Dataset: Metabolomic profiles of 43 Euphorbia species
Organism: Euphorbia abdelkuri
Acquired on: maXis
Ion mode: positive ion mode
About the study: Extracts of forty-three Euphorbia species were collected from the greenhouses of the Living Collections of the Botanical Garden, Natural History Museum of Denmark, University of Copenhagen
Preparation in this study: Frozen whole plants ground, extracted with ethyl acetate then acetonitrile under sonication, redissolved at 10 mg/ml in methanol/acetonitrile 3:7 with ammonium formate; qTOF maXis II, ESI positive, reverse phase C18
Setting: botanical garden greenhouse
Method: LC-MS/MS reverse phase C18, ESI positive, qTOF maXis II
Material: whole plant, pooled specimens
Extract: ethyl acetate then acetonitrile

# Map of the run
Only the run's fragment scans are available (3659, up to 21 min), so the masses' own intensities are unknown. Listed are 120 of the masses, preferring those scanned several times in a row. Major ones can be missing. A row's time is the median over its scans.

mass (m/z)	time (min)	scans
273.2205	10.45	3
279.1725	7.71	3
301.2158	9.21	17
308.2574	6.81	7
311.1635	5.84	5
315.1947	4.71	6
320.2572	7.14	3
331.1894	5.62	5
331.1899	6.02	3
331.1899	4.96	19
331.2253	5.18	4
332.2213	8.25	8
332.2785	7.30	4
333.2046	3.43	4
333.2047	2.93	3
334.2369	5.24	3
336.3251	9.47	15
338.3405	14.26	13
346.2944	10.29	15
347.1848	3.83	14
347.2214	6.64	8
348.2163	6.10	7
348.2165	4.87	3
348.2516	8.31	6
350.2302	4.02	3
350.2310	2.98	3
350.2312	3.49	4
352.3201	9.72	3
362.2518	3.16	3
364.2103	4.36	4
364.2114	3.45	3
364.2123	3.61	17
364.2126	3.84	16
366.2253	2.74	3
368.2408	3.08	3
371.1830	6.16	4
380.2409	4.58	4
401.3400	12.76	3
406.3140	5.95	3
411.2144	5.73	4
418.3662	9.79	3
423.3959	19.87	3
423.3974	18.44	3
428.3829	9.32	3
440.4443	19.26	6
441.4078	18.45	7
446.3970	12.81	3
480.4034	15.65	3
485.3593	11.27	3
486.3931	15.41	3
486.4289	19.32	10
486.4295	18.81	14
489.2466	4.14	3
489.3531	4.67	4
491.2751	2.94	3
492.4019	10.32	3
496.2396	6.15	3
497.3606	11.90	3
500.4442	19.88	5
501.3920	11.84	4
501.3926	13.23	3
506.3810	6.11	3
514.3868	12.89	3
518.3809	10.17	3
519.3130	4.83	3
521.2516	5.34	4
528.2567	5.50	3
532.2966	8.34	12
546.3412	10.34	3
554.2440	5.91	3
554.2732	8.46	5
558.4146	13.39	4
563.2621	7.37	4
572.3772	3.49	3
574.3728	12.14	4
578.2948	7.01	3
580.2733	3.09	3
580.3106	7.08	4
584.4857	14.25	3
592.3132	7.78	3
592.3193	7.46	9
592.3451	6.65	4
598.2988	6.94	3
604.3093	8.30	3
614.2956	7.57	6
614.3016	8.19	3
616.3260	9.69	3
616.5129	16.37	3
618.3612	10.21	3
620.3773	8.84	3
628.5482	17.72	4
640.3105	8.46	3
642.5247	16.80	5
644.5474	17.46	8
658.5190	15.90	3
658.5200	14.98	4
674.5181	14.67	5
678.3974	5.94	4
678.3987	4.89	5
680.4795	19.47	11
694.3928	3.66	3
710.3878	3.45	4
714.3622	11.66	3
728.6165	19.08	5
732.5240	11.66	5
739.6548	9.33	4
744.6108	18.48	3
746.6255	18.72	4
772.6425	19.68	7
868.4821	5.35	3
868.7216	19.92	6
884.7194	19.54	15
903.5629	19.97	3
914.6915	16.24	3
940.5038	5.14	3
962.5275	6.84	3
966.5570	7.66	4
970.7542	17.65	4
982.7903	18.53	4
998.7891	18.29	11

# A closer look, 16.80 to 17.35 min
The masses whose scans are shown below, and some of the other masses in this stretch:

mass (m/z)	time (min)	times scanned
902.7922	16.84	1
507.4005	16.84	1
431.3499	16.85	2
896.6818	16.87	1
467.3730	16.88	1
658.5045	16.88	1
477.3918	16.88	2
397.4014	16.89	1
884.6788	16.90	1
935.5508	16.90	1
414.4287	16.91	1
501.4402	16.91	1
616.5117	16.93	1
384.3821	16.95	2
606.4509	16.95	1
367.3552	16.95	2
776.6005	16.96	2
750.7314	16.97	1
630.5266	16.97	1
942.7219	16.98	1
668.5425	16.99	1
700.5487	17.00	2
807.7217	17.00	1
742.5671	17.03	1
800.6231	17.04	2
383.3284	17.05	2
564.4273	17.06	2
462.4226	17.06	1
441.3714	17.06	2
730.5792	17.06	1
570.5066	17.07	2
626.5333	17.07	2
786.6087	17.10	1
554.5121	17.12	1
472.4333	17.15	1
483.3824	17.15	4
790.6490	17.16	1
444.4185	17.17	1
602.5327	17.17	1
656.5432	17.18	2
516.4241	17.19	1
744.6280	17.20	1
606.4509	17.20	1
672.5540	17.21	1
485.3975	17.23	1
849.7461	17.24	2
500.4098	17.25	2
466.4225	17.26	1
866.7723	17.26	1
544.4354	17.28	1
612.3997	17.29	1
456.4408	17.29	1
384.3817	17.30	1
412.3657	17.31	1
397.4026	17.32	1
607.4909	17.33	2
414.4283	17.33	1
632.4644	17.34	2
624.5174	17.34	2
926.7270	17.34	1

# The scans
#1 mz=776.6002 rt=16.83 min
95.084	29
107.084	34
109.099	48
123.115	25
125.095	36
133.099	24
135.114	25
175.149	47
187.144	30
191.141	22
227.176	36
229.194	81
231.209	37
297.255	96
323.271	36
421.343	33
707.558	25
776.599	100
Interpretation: Fragments with one fitting formula: 107.084 C8H11+, 95.084 C7H11+.

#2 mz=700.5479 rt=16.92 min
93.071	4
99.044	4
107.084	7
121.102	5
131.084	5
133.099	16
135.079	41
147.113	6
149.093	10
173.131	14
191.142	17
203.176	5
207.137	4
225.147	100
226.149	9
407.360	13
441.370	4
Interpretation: Best ion formula, uncertain: C43H74NO6+. Estimated probability 0.64.
Assigned peaks: 441.370 C30H49O2+; 225.147 C13H21O3+; 207.137 C13H19O2+; 191.142 C13H19O+; 173.131 C13H17+; 135.079 C9H11O+; 133.099 C10H13+; 131.084 C10H11+; 107.084 C8H11+; 99.044 C5H7O2+

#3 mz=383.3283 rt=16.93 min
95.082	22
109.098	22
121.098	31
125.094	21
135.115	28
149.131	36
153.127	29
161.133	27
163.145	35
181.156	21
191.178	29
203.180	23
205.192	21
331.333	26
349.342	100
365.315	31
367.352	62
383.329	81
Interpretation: The ion is C27H43O+. Much of the strong signal is not assigned to this ion.

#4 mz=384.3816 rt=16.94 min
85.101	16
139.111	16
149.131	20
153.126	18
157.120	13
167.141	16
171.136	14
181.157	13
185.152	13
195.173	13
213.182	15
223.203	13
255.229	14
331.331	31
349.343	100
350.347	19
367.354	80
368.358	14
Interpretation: C24H50NO2+; most likely C24H46O2 as [M+NH4]+. No structure assigned. Estimated probability 0.78.
Assigned peaks: 367.354 C24H47O2+ (NH3 lost); 349.343 C24H45O+ (H2O + NH3 lost); 255.229 C16H31O2+ (C8H19N lost); 195.173 C13H23O+; 185.152 C11H21O2+ (C13H29N lost); 181.157 C12H21O+; 171.136 C10H19O2+; 157.120 C9H17O2+; 153.126 C10H17O+; 139.111 C9H15O+; 85.101 C6H13+

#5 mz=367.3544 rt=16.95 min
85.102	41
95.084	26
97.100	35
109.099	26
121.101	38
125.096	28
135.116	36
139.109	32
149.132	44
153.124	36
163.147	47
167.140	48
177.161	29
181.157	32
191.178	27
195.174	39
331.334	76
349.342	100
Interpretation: Elutes with scan 4, and together they fit one molecule, C24H46O2, as [M+NH4]+ there and [M+H]+ here. The ion is then C24H47O2+.
Assigned peaks: 349.342 C24H45O+ (H2O lost); 331.334 C24H43+ (2 H2O lost); 181.157 C12H21O+ (C12H26O lost); 163.147 C12H19+; 135.116 C10H15+; 125.096 C8H13O+; 97.100 C7H13+; 95.084 C7H11+

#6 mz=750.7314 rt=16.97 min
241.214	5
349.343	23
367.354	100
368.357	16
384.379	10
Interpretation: Appears at about the same time as scan 4, and the two masses fit one molecule, C24H46O2, as [M+NH4]+ there and [2M+NH4]+ here. So this ion is probably C48H96NO4+.
Assigned peaks: 367.354 C24H47O2+; 349.343 C24H45O+; 241.214 C15H29O2+

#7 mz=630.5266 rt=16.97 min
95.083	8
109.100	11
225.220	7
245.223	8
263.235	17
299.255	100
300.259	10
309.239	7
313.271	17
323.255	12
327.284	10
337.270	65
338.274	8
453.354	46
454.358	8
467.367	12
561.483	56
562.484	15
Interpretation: Fragments with one fitting formula: 109.100 C8H13+.

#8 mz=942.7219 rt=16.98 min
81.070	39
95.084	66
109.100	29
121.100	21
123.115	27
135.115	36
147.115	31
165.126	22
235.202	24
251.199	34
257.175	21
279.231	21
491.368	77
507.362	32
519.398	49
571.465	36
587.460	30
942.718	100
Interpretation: Fragments with one fitting formula: 147.115 C11H15+, 109.100 C8H13+, 95.084 C7H11+.

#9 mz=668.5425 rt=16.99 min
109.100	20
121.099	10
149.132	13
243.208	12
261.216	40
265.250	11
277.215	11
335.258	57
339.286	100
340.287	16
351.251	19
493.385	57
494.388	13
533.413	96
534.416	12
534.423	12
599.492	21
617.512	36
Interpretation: The ion is C39H74NO7+. Estimated probability 0.95.
Assigned peaks: 534.423 C33H58O5+•; 493.385 C30H53O5+ (C9H21NO2 lost); 351.251 C21H35O4+; 339.286 C21H39O3+; 335.258 C24H33N+•; 277.215 C18H29O2+; 265.250 C18H33O+; 243.208 C18H27+; 109.100 C8H13+

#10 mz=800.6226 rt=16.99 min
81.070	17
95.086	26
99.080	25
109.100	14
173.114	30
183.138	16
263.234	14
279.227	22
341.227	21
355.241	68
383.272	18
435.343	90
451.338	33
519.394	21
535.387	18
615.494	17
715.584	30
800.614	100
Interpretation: Fragments with one fitting formula: 109.100 C8H13+, 99.080 C6H11O+, 81.070 C6H9+.

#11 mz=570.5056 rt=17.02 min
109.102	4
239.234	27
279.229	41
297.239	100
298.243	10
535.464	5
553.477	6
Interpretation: C34H68NO5+; most likely C34H64O5 as [M+NH4]+. No structure assigned. Estimated probability 0.99.
Assigned peaks: 553.477 C34H65O5+ (NH3 lost); 297.239 C18H33O3+; 279.229 C18H31O2+; 239.234 C16H31O+

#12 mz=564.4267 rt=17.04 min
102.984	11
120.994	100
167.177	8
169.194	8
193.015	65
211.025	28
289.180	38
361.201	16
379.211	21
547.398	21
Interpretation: The ion is C30H62NO6S+. Estimated probability 0.98.
Assigned peaks: 547.398 C30H59O6S+ (NH3 lost); 379.211 C18H35O6S+ (C12H27N lost); 289.180 C15H29O3S+; 193.015 C6H9O5S+; 169.194 C12H25+; 167.177 C12H23+; 120.994 C3H5O3S+; 102.984 C3H3O2S+

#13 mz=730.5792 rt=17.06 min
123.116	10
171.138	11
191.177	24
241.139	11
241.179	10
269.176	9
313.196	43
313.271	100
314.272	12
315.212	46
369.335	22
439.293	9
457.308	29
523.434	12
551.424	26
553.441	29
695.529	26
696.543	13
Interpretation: The ion is C41H80NO9+. This scan alone may not settle the call.

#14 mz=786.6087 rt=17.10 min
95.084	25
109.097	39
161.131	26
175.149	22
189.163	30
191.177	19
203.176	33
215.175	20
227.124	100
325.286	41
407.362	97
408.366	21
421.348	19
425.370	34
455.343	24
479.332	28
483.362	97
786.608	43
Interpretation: Fragments with one fitting formula: 161.131 C12H17+.

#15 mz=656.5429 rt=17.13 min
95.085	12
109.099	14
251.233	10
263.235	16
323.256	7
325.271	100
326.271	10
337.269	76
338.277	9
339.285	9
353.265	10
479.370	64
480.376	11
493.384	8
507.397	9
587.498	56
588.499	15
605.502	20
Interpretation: Best ion formula, uncertain: C38H74NO7+.

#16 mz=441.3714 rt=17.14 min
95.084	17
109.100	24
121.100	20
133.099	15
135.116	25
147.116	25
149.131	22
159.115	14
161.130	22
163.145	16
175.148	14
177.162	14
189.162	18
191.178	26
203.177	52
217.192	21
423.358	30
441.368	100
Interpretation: The ion is C30H49O2+. Estimated probability 1.00.
Assigned peaks: 441.368 precursor; 423.358 C30H47O+ (H2O lost); 189.162 C14H21+; 177.162 C13H21+; 175.148 C13H19+; 159.115 C12H15+; 147.116 C11H15+; 135.116 C10H15+; 109.100 C8H13+; 95.084 C7H11+

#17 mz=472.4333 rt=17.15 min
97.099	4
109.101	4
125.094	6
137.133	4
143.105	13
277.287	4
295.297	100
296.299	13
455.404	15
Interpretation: C28H58NO4+; most likely C28H54O4 as [M+NH4]+. No structure assigned. Estimated probability 0.74.
Ranked candidates for C28H54O4 [M+NH4]+: 38% 3-icosanoyloxyoctanoic acid, CCCCCCCCCCCCCCCCCCCC(=O)OC(CCCCC)CC(=O)O; 9% 2-tetradecanoyloxytetradecanoic acid, CCCCCCCCCCCCCC(=O)OC(CCCCCCCCCCCC)C(=O)O; 6% 2-hexadecanoyloxydodecanoic acid, CCCCCCCCCCCCCCCC(=O)OC(CCCCCCCCCC)C(=O)O; 5% 3-tetradecanoyloxytetradecanoic acid, CCCCCCCCCCCCCC(=O)OC(CCCCCCCCCCC)CC(=O)O; 3% CCCCCCCCCCCCC(=O)OC(CCCCCCCCCCCC)CC(=O)O; 39% none of these
Assigned peaks: 295.297 C20H39O+ (C8H19NO3 lost); 143.105 C8H15O2+; 109.101 C8H13+

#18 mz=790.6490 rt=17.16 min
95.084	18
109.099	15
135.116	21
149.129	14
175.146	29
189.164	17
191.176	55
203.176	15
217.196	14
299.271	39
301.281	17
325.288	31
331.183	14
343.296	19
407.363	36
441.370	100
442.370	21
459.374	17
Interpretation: Fragments with one fitting formula: 135.116 C10H15+, 95.084 C7H11+.

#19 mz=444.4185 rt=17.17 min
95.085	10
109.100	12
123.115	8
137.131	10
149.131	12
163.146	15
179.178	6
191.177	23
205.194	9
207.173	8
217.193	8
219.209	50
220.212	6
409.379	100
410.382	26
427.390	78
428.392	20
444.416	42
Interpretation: C30H54NO+; most likely C30H50O as [M+NH4]+. No structure assigned. Estimated probability 0.75.
Ranked candidates for C30H50O [M+NH4]+: 11% beta-amyrin, CC1(C)CCC2(C)CCC3(C)C(=CCC4C5(C)CCC(O)C(C)(C)C5CCC43C)C2C1; 4% CC(C)C1=C2CCC3(C)C(CCC4C5(C)CCC(O)C(C)(C)C5CCC43C)C2(C)CC1; 85% none of these
Assigned peaks: 444.416 precursor; 427.390 C30H51O+ (NH3 lost); 409.379 C30H49+ (H2O + NH3 lost); 219.209 C16H27+; 217.193 C16H25+; 207.173 C14H23O+; 205.194 C15H25+; 179.178 C13H23+; 163.146 C12H19+; 137.131 C10H17+; 123.115 C9H15+; 109.100 C8H13+; 95.085 C7H11+

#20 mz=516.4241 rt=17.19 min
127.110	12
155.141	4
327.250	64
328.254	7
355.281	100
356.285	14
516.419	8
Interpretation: C29H58NO6+; most likely C29H54O6 as [M+NH4]+. No structure assigned. Estimated probability 0.99. Class: Glycerolipids.
Assigned peaks: 516.419 precursor; 355.281 C21H39O4+ (C8H19NO2 lost); 327.250 C19H35O4+ (C10H23NO2 lost); 127.110 C8H15O+

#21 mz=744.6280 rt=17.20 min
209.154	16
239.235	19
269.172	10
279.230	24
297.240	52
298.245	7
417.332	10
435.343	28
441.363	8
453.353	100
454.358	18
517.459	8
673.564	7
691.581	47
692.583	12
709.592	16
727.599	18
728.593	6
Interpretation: Mass differences fit NH3 to 727.599, H2O + NH3 to 709.592.

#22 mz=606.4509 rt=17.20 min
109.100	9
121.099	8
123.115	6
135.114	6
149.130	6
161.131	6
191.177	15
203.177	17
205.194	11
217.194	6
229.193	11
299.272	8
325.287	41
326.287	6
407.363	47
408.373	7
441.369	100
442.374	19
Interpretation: Fragments with one fitting formula: 161.131 C12H17+, 109.100 C8H13+.

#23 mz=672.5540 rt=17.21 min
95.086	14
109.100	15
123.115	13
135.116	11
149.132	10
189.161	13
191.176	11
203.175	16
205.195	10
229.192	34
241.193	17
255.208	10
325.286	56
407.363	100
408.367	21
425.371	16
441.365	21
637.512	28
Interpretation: Best ion formula, uncertain: C42H74NO5+. Estimated probability 0.57.
Assigned peaks: 407.363 C30H47+; 325.286 C24H37+; 255.208 C19H27+; 241.193 C18H25+; 229.192 C17H25+; 135.116 C10H15+; 123.115 C9H15+; 109.100 C8H13+; 95.086 C7H11+

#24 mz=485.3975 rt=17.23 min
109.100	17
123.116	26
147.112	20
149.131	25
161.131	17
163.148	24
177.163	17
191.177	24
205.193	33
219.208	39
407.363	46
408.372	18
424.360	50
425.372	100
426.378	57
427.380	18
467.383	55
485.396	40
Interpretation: Best ion formula, uncertain: C32H53O3+. Another ion of the same compound would help confirm this.

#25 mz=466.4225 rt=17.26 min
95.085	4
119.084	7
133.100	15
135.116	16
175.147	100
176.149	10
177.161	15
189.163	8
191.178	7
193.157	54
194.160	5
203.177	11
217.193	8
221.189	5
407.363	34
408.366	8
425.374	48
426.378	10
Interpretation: C29H56NO3+; most likely C29H52O3 as [M+NH4]+. No structure assigned. Estimated probability 0.79.
Ranked candidates for C29H52O3 [M+NH4]+: 11% CCCCCCCCCCCCCCCC(=O)OC1CC(C)=C(CCC(C)=O)C(C)(C)C1 (in silico); 89% none of these
Assigned peaks: 221.189 C15H25O+; 217.193 C16H25+; 203.177 C15H23+; 193.157 C13H21O+; 189.163 C14H21+; 175.147 C13H19+; 135.116 C10H15+; 133.100 C10H13+; 95.085 C7H11+

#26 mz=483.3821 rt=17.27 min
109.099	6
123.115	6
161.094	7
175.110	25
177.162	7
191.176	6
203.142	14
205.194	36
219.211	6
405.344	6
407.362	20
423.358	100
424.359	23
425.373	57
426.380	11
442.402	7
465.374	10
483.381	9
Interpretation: C32H51O3+; most likely C32H50O3 as [M+H]+. No structure assigned. Estimated probability 0.93.
Assigned peaks: 483.381 precursor; 425.373 C30H49O+ (C2H2O2 lost); 423.358 C30H47O+ (C2H4O2 lost); 205.194 C15H25+; 203.142 C14H19O+; 177.162 C13H21+; 175.110 C12H15O+

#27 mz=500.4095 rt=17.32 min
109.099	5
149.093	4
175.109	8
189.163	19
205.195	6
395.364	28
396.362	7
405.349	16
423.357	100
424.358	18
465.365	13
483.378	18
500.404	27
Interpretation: C32H54NO3+; most likely C32H50O3 as [M+NH4]+. No structure assigned.

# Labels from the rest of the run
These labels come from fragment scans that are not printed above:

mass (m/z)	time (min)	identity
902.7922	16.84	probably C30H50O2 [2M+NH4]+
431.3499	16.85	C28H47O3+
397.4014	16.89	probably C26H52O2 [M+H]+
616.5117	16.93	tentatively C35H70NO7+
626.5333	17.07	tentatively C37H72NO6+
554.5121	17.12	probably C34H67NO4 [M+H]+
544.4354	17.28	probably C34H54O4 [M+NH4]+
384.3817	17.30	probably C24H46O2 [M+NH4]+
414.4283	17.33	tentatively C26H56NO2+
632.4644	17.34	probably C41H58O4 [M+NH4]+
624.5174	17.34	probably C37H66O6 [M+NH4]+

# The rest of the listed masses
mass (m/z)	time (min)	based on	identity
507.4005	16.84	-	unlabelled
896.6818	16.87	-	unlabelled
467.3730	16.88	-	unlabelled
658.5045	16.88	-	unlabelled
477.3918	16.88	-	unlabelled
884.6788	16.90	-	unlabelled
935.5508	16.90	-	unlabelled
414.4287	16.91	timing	probably [M+NH4]+ of the molecule that gives 397.4014 (C26H52O2)
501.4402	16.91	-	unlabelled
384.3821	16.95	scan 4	probably C24H46O2 [M+NH4]+
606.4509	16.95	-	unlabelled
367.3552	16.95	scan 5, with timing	probably [M+H]+ of the molecule that gives 384.3821 (C24H46O2)
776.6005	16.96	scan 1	unlabelled
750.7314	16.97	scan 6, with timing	probably [2M+NH4]+ of the molecule that gives 384.3821 (C24H46O2)
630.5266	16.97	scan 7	unlabelled
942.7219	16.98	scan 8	unlabelled
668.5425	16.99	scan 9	C39H74NO7+
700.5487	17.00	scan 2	tentatively C43H74NO6+
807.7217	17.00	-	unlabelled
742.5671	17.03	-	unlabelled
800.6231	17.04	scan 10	unlabelled
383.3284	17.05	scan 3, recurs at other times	probably C27H43O+ (the spectrum may be mixed) (perhaps background, or a peak's tail)
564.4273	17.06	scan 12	C30H62NO6S+
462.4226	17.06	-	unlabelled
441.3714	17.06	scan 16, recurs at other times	C30H49O2+ (perhaps background, or a peak's tail)
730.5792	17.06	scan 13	probably C41H80NO9+
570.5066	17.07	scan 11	probably C34H64O5 [M+NH4]+
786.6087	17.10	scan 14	unlabelled
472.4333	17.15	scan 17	probably C28H54O4 [M+NH4]+
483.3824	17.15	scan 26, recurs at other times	probably C32H50O3 [M+H]+ (perhaps background, or a peak's tail)
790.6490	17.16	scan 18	unlabelled
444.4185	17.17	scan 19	probably C30H50O [M+NH4]+
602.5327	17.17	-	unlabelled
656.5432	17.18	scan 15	tentatively C38H74NO7+
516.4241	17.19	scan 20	probably C29H54O6 [M+NH4]+
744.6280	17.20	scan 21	unlabelled
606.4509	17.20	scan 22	unlabelled
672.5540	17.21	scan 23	tentatively C42H74NO5+
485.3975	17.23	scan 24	tentatively C32H53O3+
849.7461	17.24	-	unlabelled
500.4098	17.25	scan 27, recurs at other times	probably C32H50O3 [M+NH4]+ (perhaps background, or a peak's tail)
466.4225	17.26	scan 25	probably C29H52O3 [M+NH4]+
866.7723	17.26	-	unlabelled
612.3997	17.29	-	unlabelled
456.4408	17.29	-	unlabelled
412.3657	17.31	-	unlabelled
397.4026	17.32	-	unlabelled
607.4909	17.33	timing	probably [M+H]+ of the molecule that gives 624.5174 (C37H66O6)
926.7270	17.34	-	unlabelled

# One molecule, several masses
- At 16.89 min, 2 masses probably come from one molecule, C26H52O2: 397.4014 [M+H]+ and 414.4287 [M+NH4]+.
- At 16.95 min, 3 masses probably come from one molecule, C24H46O2: 384.3821 [M+NH4]+, 367.3552 [M+H]+ and 750.7314 [2M+NH4]+.
- At 17.34 min, 2 masses probably come from one molecule, C37H66O6: 624.5174 [M+NH4]+ and 607.4909 [M+H]+.